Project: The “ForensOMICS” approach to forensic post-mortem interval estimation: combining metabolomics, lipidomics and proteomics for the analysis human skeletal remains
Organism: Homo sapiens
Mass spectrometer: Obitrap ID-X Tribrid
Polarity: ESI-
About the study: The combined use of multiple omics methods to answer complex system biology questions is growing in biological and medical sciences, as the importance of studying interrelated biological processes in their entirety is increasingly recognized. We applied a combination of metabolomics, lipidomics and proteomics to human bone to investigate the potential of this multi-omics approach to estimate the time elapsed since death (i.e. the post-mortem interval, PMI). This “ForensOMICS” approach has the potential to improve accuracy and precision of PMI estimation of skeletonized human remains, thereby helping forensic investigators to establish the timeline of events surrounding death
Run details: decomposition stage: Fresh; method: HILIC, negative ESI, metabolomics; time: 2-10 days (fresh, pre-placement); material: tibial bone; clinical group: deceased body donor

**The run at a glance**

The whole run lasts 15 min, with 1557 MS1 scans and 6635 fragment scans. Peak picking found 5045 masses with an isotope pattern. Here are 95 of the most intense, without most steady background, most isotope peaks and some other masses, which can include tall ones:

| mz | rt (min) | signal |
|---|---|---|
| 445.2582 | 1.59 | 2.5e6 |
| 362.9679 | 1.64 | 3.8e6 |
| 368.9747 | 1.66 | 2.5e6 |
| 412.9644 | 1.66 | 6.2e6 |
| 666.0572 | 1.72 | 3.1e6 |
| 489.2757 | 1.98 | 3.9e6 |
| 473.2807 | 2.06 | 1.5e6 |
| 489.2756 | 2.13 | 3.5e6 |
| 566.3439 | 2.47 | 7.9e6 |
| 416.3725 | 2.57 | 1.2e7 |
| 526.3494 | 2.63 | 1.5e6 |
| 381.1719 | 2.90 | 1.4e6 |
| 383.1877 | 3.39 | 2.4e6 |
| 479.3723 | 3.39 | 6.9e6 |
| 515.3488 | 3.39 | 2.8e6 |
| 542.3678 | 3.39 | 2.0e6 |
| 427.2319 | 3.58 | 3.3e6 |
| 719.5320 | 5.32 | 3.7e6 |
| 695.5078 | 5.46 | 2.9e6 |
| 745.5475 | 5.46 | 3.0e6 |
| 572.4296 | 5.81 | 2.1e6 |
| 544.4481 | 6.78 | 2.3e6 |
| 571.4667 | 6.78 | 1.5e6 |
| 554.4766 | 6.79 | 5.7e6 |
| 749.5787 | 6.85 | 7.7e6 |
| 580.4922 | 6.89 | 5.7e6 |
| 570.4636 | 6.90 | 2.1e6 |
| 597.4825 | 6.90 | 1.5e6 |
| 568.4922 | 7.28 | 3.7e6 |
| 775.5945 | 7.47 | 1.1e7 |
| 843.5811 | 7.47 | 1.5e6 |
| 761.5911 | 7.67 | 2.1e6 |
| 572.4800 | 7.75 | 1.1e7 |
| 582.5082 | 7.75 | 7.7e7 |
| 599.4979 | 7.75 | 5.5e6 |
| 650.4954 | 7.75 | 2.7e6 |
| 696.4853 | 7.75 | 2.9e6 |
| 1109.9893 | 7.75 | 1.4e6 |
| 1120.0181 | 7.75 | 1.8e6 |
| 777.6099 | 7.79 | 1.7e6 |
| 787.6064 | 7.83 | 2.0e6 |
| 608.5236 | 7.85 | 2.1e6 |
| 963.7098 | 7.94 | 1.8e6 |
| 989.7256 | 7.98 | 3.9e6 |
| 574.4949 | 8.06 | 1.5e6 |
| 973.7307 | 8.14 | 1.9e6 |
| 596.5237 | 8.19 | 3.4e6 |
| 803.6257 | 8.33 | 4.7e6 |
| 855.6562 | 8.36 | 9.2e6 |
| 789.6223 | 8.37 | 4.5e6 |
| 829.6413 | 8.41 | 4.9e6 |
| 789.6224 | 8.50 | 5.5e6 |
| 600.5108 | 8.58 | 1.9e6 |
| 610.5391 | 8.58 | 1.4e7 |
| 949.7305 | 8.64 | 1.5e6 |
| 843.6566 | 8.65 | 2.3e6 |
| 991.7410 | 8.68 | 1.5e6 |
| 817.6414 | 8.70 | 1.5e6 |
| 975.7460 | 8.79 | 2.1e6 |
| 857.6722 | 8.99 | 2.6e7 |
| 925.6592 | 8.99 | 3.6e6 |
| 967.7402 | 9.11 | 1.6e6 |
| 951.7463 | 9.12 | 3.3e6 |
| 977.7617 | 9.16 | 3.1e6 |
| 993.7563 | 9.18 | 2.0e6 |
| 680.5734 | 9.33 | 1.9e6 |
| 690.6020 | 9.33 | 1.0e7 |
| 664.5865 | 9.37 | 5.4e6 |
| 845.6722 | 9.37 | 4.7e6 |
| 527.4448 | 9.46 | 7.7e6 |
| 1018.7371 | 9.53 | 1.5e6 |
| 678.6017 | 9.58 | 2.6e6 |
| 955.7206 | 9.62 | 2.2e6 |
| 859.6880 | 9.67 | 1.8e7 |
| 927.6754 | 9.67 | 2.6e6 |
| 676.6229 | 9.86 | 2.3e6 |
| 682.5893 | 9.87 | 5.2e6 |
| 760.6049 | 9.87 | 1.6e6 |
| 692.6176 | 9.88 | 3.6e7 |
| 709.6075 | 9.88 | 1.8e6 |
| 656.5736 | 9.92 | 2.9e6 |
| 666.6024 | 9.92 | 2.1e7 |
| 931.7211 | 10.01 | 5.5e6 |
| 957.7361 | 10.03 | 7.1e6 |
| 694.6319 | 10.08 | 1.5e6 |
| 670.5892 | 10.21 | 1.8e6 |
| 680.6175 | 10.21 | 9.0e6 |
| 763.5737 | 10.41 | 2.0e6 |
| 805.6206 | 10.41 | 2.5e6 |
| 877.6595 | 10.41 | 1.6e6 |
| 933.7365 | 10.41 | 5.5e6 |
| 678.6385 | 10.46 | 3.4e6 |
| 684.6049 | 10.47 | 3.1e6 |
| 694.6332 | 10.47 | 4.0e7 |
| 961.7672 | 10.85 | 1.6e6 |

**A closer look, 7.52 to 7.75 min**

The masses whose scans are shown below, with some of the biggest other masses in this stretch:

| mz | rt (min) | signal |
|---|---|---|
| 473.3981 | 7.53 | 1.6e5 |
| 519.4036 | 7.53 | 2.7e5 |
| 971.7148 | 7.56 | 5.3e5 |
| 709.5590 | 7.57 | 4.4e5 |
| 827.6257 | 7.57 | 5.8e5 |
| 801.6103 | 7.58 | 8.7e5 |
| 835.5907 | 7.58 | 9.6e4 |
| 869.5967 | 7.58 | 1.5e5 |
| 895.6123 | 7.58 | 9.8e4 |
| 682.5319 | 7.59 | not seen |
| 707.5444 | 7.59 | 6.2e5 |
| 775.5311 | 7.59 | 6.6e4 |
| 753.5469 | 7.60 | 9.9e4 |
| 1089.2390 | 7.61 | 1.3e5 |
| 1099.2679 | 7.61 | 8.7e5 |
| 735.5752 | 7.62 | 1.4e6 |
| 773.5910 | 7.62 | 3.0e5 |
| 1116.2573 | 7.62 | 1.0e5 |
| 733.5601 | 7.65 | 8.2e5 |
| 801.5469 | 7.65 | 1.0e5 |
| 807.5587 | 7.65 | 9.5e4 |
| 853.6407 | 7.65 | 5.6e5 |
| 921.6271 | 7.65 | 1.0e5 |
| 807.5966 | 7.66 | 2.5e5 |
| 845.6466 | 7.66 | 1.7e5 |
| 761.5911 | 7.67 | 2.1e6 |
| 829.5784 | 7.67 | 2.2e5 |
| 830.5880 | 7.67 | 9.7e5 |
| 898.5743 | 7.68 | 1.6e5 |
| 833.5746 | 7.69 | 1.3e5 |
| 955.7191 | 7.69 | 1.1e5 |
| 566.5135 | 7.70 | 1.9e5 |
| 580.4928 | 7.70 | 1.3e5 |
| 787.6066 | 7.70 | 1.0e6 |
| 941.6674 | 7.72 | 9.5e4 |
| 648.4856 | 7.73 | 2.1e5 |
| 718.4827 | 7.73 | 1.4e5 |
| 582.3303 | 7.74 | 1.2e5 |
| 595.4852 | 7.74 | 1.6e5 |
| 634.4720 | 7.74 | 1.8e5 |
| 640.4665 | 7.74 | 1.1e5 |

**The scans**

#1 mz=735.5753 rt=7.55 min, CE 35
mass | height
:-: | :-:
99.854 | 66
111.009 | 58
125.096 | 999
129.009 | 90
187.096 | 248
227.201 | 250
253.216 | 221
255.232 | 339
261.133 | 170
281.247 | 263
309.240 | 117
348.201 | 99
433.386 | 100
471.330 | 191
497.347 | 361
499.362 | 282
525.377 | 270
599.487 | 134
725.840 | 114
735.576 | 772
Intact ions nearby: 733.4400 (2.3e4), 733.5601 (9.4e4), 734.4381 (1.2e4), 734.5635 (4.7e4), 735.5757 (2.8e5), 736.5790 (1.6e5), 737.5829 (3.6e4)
Likely formula C44H80O8 ([M-H]-, ion C44H79O8-). (p = 0.96). Class: Glycerolipids.
Annotated peaks: 111.009 C5H3O3-; 125.096 C8H13O-; 187.096 C9H15O4-; 227.201 C14H27O2-; 253.216 C16H29O2-; 255.232 C16H31O2-; 261.133 C12H21O6-; 281.247 C18H33O2-; 309.240 C19H33O3-; 433.386 C25H53O5-; 471.330 C26H47O7-; 497.347 C28H49O7-; 499.362 C28H51O7-; 525.377 C30H53O7-; 599.487 C35H67O7- (C9H12O lost); 735.576 C44H79O8- precursor

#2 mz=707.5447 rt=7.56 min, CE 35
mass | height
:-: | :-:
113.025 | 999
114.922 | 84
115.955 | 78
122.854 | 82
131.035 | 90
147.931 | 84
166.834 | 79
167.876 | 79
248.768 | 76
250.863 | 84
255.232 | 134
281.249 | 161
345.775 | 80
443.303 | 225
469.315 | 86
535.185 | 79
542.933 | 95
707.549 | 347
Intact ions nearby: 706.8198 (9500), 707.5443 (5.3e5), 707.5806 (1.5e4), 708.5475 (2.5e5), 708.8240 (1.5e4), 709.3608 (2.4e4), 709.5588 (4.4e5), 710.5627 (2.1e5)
Best ion formula, uncertain: C42H75O8-. A better scan would help confirm this. (p = 0.78).
Annotated peaks: 113.025 C5H5O3-; 131.035 C5H7O4-; 255.232 C16H31O2-; 281.249 C18H33O2-; 443.303 C24H43O7-; 469.315 C26H45O7-; 707.549 C42H75O8- precursor

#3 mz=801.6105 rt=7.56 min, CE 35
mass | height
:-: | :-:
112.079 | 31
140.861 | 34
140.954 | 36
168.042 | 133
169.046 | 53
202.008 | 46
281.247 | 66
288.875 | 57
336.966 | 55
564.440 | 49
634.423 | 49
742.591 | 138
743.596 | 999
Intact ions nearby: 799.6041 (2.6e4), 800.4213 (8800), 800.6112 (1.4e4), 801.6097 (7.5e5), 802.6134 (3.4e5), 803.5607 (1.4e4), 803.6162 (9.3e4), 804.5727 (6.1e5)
Likely the lipid SM 37:2;O2 (C42H83N2O6P, [M+CH3COO]-). (p = 0.74).
Annotated peaks: 168.042 C4H11NO4P-; 281.247 C18H33O2-; 564.440 C30H63NO6P-; 743.596 C43H84O7P- (CH2N2O lost)

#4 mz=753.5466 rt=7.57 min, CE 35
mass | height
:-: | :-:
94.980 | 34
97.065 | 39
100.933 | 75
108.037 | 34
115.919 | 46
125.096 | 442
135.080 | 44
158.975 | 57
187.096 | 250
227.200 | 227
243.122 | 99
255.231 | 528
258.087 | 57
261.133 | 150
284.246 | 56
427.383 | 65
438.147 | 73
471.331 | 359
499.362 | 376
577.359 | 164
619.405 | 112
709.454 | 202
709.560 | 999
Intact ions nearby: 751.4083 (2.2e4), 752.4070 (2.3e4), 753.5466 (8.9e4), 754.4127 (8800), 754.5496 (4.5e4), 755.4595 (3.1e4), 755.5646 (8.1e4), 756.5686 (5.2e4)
The ion is C43H77O10-. (p = 0.95). Class: Glycerolipids.
Annotated peaks: 125.096 C8H13O-; 135.080 C9H11O-; 187.096 C9H15O4-; 227.200 C14H27O2-; 243.122 C12H19O5-; 255.231 C16H31O2-; 261.133 C12H21O6-; 471.331 C26H47O7-; 499.362 C28H51O7-; 709.560 C42H77O8- (CO2 lost)

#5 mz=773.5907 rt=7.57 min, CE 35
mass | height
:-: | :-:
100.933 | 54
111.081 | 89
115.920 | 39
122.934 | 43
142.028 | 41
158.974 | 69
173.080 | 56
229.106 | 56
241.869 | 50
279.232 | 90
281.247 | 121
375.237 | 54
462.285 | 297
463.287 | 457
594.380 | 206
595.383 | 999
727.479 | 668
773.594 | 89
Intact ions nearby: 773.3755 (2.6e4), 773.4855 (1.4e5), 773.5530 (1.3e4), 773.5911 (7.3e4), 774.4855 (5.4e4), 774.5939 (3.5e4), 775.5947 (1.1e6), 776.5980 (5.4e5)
The ion is C47H81O8-. Some main peaks are unassigned, so the spectrum may be mixed. The spectrum may be mixed.

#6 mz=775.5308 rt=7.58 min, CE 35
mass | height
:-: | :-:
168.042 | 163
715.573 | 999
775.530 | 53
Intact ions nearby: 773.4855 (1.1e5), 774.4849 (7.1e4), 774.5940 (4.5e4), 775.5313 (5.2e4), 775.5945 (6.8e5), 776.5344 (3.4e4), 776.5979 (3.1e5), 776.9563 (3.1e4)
The ion is C43H76NaO10-. Another ion of the same compound would help confirm this. Some main peaks are unassigned, so the spectrum may be mixed. The spectrum may be mixed.

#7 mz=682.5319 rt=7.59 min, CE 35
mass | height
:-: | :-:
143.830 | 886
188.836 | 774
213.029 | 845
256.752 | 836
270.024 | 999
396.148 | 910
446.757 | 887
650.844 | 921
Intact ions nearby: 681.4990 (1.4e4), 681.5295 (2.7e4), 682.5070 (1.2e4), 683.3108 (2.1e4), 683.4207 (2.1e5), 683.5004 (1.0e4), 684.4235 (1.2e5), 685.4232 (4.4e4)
Likely inorganic or metal-containing ion. (p = 0.65)

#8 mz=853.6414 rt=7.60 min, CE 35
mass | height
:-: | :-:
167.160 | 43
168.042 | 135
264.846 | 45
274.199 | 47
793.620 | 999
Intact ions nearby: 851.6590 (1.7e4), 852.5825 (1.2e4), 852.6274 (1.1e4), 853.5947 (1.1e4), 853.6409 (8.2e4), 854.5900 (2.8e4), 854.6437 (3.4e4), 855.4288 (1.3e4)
A weak lead: PE-Cer 44:4;O2, C46H87N2O6P, [M+CH3COO]-. A better scan would help confirm this. (p = 0.69).
Annotated peaks: 168.042 C4H11NO4P-; 274.199 C14H28NO4-; 793.620 C46H86N2O6P- (C2H4O2 lost)

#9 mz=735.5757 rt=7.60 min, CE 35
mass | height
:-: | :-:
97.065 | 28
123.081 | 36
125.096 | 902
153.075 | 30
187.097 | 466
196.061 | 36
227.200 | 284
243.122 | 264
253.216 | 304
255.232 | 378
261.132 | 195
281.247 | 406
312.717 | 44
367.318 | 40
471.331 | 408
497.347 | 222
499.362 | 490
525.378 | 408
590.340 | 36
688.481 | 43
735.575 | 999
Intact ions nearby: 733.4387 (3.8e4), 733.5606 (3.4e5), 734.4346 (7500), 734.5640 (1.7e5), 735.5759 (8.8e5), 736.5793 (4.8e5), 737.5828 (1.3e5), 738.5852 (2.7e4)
Likely formula C44H80O8 ([M-H]-, ion C44H79O8-). (p = 0.98). Class: Glycerolipids.
Annotated peaks: 125.096 C8H13O-; 187.097 C9H15O4-; 227.200 C14H27O2-; 243.122 C12H19O5-; 253.216 C16H29O2-; 255.232 C16H31O2-; 261.132 C12H21O6-; 281.247 C18H33O2-; 367.318 C23H43O3-; 471.331 C26H47O7-; 497.347 C28H49O7-; 499.362 C28H51O7-; 525.378 C30H53O7-; 735.575 C44H79O8- precursor

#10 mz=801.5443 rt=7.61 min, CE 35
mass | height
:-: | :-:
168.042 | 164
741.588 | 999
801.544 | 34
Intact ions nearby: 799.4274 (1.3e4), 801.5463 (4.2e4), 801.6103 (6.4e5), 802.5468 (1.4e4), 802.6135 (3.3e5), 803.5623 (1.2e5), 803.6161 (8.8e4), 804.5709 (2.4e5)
Best ion formula, uncertain: C40H77F3N2O8P-. Another ion of the same compound would help confirm this. Some main peaks are unassigned, so the spectrum may be mixed. The spectrum may be mixed.

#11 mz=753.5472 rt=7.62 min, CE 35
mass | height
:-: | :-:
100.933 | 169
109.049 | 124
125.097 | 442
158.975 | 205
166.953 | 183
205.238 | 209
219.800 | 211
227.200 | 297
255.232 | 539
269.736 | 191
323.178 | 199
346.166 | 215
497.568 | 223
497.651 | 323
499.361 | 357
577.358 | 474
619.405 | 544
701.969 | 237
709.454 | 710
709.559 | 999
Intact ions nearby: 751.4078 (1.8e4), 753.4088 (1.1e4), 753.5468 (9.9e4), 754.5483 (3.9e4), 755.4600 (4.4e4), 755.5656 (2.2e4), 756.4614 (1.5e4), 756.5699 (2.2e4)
The ion is C43H77O10-. A better scan would help confirm this. Some main peaks are unassigned, so the spectrum may be mixed.

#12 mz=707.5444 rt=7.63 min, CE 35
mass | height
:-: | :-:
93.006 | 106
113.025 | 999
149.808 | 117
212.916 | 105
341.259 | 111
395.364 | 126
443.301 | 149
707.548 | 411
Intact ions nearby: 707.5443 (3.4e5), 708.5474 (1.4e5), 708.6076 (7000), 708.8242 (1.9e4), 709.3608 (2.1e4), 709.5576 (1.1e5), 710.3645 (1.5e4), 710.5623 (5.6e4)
Best ion formula, uncertain: C42H75O8-. A better scan would help confirm this. (p = 0.78).
Annotated peaks: 113.025 C5H5O3-; 395.364 C29H47-; 443.301 C24H43O7-; 707.548 C42H75O8- precursor

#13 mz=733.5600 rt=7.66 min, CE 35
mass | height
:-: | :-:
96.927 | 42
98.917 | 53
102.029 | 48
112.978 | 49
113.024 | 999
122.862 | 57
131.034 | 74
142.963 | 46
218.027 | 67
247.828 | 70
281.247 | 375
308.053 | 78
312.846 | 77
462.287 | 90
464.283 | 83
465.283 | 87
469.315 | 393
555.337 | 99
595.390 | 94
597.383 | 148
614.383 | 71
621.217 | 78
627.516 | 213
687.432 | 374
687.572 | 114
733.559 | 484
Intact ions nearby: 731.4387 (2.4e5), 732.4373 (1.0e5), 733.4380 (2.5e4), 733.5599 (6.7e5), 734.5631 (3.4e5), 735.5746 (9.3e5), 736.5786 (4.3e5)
Likely formula C44H78O8 ([M-H]-, ion C44H77O8-). (p = 0.79). Class: Glycerolipids.
Annotated peaks: 113.024 C5H5O3-; 131.034 C5H7O4-; 281.247 C18H33O2-; 465.283 C26H41O7-; 469.315 C26H45O7-; 627.516 C37H71O7- (C7H6O lost); 733.559 C44H77O8- precursor

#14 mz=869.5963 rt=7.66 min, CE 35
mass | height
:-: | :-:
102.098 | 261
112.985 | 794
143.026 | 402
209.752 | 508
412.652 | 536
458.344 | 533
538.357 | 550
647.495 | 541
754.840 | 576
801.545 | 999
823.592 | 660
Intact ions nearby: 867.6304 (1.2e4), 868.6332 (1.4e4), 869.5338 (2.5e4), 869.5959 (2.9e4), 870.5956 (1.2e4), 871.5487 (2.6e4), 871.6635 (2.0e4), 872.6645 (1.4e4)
Best ion formula, uncertain: C45H87N2NaO10P-. Another ion of the same compound would help confirm this. (p = 0.63).
Annotated peaks: 112.985 C2H2NaO4-; 823.592 C44H85N2NaO8P- (CH2O2 lost)

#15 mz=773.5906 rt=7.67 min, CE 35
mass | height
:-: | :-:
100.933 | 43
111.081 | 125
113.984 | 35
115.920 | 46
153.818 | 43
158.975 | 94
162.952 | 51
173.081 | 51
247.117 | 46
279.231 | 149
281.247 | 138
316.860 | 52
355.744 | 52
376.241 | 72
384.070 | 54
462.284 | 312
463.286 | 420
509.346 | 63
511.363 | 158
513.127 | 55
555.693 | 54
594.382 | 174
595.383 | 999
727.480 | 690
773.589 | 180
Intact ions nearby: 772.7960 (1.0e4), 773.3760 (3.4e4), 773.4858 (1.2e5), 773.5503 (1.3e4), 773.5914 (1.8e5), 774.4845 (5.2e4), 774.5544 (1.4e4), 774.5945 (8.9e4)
The ion is C47H81O8-. Some main peaks are unassigned, so the spectrum may be mixed.

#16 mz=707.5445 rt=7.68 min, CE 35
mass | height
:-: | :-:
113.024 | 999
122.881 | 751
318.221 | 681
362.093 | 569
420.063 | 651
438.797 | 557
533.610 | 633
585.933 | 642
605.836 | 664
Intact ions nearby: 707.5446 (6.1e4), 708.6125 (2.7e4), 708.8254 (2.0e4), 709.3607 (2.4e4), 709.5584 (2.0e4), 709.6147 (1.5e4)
Best ion formula, uncertain: C42H75O8-. A better scan would help confirm this. Some main peaks are unassigned, so the spectrum may be mixed.

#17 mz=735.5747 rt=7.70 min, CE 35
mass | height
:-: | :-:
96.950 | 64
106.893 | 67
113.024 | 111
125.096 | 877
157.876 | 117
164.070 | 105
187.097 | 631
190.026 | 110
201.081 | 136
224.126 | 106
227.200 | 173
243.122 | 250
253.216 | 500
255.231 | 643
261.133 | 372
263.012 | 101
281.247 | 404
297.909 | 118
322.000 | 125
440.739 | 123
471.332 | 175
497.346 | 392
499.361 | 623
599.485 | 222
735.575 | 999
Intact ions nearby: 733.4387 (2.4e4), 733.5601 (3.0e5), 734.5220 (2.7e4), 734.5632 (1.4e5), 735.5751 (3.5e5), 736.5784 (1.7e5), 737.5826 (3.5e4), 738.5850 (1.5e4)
Likely formula C44H80O8 ([M-H]-, ion C44H79O8-). (p = 0.95). Class: Glycerolipids.
Annotated peaks: 113.024 C5H5O3-; 125.096 C8H13O-; 187.097 C9H15O4-; 227.200 C14H27O2-; 243.122 C12H19O5-; 253.216 C16H29O2-; 255.231 C16H31O2-; 261.133 C12H21O6-; 281.247 C18H33O2-; 471.332 C26H47O7-; 497.346 C28H49O7-; 499.361 C28H51O7-; 599.485 C35H67O7- (C9H12O lost); 735.575 C44H79O8- precursor

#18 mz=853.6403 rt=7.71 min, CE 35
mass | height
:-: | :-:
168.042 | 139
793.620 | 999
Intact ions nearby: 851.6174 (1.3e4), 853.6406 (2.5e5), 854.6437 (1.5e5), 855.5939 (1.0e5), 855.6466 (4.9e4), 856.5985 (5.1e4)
Best ion formula, uncertain: C48H90N2O8P-. A better scan would help confirm this. (p = 0.83).
Annotated peaks: 168.042 C4H11NO4P-; 793.620 C46H86N2O6P- (C2H4O2 lost)

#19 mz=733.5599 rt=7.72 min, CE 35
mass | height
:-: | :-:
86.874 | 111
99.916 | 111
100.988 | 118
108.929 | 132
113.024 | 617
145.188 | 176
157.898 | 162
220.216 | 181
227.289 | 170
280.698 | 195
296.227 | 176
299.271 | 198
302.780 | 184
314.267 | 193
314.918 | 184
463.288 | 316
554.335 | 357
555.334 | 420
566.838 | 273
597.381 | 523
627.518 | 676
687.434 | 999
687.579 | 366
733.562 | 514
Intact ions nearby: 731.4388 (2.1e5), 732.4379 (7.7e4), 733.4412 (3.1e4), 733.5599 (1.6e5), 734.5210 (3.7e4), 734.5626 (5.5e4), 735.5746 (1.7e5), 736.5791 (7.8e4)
Best ion formula, uncertain: C44H77O8-. A better scan would help confirm this. Some main peaks are unassigned, so the spectrum may be mixed.

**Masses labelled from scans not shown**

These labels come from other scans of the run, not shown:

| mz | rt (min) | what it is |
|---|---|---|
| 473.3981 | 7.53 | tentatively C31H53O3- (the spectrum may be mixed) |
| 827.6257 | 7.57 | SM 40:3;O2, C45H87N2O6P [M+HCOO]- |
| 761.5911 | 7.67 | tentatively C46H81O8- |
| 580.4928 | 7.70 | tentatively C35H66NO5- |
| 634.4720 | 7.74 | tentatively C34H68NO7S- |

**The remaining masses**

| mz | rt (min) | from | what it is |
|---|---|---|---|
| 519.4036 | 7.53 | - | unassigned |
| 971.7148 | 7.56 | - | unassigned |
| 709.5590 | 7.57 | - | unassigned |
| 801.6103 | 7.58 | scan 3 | likely SM 37:2;O2, C42H83N2O6P [M+CH3COO]- |
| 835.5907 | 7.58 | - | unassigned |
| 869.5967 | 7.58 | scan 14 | tentatively C45H87N2NaO10P- |
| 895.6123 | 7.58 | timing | probably [M+HCOO+HCOONa]- of the molecule that gives 827.6257 (SM 40:3;O2) |
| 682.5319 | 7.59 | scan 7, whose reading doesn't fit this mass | unassigned |
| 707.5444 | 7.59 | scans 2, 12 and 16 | tentatively C42H75O8- |
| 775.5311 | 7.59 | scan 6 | probably C43H76NaO10- (the spectrum may be mixed) |
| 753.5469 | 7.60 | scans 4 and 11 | C43H77O10- |
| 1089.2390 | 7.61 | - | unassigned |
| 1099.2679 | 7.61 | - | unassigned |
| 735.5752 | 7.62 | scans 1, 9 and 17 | probably C44H80O8 [M-H]- |
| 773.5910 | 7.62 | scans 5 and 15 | probably C47H81O8- (the spectrum may be mixed) |
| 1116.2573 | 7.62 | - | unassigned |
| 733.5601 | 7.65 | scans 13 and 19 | probably C44H78O8 [M-H]- |
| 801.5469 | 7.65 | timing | probably [M-H+HCOONa]- of the molecule that gives 733.5601 (C44H78O8) |
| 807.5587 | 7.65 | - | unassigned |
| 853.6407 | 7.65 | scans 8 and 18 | tentatively PE-Cer 44:4;O2, C46H87N2O6P [M+CH3COO]- |
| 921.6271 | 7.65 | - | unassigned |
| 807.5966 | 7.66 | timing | probably [M+HCOO]- of the molecule that gives 761.5911 (tentatively C46H82O8) |
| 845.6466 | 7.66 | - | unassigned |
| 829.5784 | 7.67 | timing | probably [M-H+HCOONa]- of the molecule that gives 761.5911 (tentatively C46H82O8) |
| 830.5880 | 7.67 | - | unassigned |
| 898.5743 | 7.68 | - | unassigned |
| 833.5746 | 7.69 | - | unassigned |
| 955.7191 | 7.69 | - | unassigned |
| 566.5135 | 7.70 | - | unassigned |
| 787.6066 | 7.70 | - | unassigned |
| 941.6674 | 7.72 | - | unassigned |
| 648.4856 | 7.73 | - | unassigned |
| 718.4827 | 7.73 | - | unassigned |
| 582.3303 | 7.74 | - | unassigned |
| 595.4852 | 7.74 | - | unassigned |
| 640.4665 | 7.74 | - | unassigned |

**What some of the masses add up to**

- At 7.57 min, 2 masses probably come from one molecule, SM 40:3;O2 (C45H87N2O6P): 827.6257 [M+HCOO]- and 895.6123 [M+HCOO+HCOONa]-.
- At 7.65 min, 2 masses probably come from one molecule, C44H78O8: 733.5601 [M-H]- and 801.5469 [M-H+HCOONa]-.
- At 7.67 min, 3 masses probably come from one molecule, C46H82O8: 761.5911 [M-H]-, 807.5966 [M+HCOO]- and 829.5784 [M-H+HCOONa]-.